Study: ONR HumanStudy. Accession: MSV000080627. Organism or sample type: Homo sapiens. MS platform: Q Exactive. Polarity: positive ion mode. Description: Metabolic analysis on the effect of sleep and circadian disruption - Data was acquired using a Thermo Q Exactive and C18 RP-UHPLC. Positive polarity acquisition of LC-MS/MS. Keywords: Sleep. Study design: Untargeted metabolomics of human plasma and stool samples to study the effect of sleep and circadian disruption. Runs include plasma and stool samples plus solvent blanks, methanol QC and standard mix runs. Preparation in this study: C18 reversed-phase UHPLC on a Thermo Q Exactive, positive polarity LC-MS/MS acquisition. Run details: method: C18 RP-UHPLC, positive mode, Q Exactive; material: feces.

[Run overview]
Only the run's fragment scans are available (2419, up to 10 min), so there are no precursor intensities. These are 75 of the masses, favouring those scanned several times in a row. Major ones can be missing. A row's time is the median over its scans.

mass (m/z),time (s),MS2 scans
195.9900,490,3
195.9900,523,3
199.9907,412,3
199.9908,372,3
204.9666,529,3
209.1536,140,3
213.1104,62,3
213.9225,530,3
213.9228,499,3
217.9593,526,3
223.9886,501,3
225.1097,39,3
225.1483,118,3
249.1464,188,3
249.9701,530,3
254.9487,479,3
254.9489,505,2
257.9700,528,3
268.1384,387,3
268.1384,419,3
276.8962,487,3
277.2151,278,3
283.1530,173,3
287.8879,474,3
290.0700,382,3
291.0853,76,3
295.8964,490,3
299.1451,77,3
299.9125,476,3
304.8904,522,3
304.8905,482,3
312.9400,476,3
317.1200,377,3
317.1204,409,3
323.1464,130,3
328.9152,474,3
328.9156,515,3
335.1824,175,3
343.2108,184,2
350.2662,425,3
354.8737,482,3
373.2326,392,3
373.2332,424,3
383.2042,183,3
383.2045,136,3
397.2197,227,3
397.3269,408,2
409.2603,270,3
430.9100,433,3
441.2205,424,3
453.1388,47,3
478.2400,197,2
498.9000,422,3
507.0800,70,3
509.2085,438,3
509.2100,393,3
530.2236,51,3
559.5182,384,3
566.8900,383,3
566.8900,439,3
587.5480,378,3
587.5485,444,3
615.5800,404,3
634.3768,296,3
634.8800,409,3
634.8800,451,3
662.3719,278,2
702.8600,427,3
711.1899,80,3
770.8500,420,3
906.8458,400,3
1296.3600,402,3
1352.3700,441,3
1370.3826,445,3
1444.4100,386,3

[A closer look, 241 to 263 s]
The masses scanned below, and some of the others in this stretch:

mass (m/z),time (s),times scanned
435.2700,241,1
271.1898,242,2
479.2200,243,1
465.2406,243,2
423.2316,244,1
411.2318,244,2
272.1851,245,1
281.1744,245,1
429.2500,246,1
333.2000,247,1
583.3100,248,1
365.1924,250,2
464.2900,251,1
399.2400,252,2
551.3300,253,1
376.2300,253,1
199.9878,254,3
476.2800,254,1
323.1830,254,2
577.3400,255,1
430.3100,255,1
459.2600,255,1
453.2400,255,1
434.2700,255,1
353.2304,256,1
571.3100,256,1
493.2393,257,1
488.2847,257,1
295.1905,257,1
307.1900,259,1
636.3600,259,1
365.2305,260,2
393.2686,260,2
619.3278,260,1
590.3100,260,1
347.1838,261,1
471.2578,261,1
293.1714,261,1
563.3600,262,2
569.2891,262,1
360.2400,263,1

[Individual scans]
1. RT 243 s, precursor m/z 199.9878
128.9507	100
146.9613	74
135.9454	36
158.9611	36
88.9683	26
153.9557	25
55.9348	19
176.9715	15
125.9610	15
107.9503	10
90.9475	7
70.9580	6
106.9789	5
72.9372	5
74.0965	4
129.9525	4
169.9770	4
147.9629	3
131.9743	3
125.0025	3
Likely inorganic or metal-containing ion.

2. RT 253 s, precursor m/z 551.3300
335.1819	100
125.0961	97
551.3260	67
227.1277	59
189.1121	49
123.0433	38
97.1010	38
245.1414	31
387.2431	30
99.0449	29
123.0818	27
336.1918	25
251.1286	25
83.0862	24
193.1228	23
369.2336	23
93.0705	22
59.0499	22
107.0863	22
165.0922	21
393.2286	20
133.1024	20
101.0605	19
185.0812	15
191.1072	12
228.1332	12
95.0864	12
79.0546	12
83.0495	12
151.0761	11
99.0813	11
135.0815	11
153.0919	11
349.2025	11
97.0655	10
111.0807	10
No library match. Formula: undetermined. Low-mass fragments fit 99.0449 C5H7O2+, 97.1010 C7H13+, 93.0705 C7H9+, 83.0862 C6H11+, 59.0499 C3H7O+.

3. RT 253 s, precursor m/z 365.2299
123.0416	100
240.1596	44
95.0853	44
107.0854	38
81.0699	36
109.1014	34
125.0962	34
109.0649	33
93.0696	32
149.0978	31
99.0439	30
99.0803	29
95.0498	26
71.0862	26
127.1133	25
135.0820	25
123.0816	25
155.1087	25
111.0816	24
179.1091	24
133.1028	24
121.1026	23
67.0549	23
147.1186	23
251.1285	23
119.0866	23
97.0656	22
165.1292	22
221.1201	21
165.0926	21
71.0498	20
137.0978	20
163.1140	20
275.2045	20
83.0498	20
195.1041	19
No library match. Formula: undetermined. Low-mass fragments fit 109.1014 C8H13+, 107.0854 C8H11+, 95.0853 C7H11+, 93.0696 C7H9+, 81.0699 C6H9+.

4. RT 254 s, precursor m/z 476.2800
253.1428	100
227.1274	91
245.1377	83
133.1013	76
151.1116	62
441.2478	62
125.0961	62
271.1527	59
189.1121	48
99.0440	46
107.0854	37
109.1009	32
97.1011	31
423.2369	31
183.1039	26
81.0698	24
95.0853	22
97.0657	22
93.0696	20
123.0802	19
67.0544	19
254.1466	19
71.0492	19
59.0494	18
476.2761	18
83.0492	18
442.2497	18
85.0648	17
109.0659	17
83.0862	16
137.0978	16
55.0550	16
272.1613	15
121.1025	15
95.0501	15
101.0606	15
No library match. Formula: undetermined. Low-mass fragments fit 133.1013 C10H13+, 109.1009 C8H13+, 107.0854 C8H11+, 97.1011 C7H13+, 81.0698 C6H9+.

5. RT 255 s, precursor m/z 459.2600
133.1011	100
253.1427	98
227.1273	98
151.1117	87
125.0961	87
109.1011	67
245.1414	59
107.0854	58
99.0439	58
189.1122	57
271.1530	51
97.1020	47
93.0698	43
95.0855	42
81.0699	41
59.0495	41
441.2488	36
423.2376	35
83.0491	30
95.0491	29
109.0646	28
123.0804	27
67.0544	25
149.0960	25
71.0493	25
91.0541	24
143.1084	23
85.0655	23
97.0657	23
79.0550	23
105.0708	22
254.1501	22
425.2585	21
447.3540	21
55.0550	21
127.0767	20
Composition C23H39O9+; not identified further.

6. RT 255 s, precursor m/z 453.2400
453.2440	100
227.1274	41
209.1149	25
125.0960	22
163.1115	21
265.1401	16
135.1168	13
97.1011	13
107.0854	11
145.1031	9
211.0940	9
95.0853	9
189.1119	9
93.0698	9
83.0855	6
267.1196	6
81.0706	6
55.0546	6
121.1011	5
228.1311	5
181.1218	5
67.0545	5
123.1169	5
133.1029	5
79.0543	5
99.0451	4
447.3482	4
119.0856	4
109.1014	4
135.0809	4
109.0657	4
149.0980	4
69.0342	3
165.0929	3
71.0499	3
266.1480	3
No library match. Formula: undetermined. Low-mass fragments fit 135.1168 C10H15+, 107.0854 C8H11+, 97.1011 C7H13+, 95.0853 C7H11+, 93.0698 C7H9+.

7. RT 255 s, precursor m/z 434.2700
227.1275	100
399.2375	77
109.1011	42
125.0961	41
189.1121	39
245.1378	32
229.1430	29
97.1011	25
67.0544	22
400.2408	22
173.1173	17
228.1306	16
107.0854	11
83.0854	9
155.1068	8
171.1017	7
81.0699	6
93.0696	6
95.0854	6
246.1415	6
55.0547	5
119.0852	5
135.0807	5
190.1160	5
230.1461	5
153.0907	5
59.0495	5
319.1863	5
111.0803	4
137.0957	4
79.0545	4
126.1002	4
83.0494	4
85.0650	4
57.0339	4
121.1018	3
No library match. Formula: undetermined. Low-mass fragments fit 109.1011 C8H13+, 107.0854 C8H11+, 97.1011 C7H13+, 83.0854 C6H11+, 67.0544 C5H7+.

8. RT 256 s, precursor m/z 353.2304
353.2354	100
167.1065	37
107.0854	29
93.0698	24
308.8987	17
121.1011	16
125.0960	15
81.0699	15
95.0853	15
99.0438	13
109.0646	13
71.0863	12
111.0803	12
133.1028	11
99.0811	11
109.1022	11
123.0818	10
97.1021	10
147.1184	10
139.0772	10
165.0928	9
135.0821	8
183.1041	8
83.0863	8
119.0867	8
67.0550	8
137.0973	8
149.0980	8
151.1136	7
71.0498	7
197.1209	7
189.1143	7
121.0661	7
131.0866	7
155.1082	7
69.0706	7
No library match. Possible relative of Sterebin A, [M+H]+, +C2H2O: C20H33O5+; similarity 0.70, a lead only. Ranked ion formulas (unconfirmed): C20H33O5+ 0.12. Low-mass fragments fit 107.0854 C8H11+, 95.0853 C7H11+, 93.0698 C7H9+, 81.0699 C6H9+, 71.0863 C5H11+.

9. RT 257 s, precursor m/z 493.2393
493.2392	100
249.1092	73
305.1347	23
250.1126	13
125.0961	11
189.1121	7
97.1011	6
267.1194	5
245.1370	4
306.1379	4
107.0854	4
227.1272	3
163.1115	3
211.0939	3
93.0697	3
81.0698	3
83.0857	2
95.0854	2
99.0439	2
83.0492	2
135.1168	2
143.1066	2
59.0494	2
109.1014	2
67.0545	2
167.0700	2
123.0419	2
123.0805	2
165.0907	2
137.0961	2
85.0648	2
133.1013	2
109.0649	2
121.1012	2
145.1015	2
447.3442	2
Fragment formulas: 305.1347 C15H22NaO5+, 249.1092 C12H18NaO4+, 189.1121 C9H17O4+, 97.1011 C7H13+. C24H38NaO9+; most likely C24H38O9 as [M+Na]+. No structure assigned.

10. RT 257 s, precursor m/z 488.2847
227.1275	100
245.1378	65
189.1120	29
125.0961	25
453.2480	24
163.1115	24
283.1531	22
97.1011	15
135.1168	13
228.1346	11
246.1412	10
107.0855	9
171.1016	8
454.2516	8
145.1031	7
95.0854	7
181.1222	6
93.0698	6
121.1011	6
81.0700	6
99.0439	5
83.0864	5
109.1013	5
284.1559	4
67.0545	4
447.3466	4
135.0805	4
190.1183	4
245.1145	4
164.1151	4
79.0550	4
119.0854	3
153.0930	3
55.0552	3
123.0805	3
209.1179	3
Appears at about the same time as scan 9, and together they fit one molecule, C24H38O9, as [M+Na]+ there and [M+NH4]+ here. From this scan alone: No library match. Ranked ion formulas (unconfirmed): C24H42NO9+ 0.43. Neutral losses: H2O + NH3 to 453.2480. Low-mass fragments fit 135.1168 C10H15+, 107.0855 C8H11+, 97.1011 C7H13+, 95.0854 C7H11+, 93.0698 C7H9+.

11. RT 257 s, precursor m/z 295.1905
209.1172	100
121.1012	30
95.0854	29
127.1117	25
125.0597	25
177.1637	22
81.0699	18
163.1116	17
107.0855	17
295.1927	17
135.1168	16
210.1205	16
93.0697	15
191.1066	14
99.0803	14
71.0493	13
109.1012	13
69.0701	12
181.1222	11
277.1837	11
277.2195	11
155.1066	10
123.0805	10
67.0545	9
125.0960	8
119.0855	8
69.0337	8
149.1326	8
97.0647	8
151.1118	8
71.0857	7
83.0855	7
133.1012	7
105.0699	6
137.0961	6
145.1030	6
Composition C17H27O4+; not identified further.

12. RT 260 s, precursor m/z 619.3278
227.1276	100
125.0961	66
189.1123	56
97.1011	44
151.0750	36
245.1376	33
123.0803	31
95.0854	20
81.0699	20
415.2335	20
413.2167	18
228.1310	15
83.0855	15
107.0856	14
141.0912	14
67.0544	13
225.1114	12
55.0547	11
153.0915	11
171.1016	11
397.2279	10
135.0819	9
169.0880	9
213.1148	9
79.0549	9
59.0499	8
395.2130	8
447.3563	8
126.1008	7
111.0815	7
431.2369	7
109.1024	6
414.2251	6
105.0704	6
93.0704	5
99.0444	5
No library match. Ranked ion formulas (unconfirmed): C37H47O8+ 0.16. Low-mass fragments fit 107.0856 C8H11+, 97.1011 C7H13+, 95.0854 C7H11+, 83.0855 C6H11+, 81.0699 C6H9+.

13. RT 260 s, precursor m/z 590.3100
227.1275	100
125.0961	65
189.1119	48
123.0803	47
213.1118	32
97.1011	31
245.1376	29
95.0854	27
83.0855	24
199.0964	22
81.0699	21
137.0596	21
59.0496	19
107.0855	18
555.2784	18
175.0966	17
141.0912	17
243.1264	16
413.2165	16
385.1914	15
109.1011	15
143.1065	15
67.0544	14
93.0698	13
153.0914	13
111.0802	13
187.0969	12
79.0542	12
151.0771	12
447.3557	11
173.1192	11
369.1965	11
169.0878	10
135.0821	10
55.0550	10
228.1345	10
Ion formula probably C28H49NO10P+. This scan alone may not settle the call.

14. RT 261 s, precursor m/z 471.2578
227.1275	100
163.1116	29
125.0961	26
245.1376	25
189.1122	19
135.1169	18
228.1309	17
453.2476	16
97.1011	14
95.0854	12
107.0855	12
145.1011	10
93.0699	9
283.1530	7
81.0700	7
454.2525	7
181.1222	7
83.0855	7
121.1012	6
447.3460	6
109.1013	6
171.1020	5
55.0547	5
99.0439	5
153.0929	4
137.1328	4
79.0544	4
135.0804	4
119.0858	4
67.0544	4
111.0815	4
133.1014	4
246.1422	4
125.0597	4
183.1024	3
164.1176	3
Elutes with scan 9, and the two masses fit one molecule, C24H38O9, as [M+Na]+ there and [M+H]+ here. That would make the ion C24H39O9+.

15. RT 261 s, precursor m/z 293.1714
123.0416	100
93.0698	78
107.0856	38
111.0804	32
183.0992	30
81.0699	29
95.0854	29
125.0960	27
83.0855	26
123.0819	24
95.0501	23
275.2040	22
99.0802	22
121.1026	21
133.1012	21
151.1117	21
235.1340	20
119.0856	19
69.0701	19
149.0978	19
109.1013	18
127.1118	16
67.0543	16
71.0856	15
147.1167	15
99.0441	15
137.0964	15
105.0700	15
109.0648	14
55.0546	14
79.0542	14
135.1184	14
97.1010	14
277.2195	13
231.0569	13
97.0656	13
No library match. Formula: undetermined. Low-mass fragments fit 107.0856 C8H11+, 95.0854 C7H11+, 93.0698 C7H9+, 83.0855 C6H11+, 81.0699 C6H9+.

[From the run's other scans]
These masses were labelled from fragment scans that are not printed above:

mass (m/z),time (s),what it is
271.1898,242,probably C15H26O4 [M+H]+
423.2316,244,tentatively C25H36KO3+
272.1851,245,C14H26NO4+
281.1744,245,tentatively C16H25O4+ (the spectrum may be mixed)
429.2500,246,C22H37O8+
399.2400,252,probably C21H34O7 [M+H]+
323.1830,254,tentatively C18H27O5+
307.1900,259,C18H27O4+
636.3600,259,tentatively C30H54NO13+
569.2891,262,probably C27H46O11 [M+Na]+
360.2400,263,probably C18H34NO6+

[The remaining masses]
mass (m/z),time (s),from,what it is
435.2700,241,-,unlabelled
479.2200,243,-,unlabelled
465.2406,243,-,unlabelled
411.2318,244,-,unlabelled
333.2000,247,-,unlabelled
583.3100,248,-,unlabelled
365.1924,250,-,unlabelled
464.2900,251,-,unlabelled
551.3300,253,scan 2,unlabelled
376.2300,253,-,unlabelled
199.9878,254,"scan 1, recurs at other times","probably an inorganic or metal-containing ion (perhaps background, or a peak's tail)"
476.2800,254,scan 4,unlabelled
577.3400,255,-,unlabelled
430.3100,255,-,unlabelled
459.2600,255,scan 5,C23H39O9+
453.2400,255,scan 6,unlabelled
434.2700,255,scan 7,unlabelled
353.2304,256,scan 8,unlabelled
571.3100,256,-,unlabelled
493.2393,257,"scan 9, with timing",probably [M+Na]+ of the molecule that gives 471.2578 (C24H38O9)
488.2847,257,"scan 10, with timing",probably [M+NH4]+ of the molecule that gives 471.2578 (C24H38O9)
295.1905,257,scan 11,C17H27O4+
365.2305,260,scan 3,unlabelled
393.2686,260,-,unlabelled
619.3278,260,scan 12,unlabelled
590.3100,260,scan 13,tentatively C28H49NO10P+
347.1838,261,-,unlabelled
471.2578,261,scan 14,probably C24H38O9 [M+H]+
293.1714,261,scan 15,unlabelled
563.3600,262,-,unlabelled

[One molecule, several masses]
- At 261 s, 3 masses probably come from one molecule, C24H38O9: 471.2578 [M+H]+, 493.2393 [M+Na]+ and 488.2847 [M+NH4]+.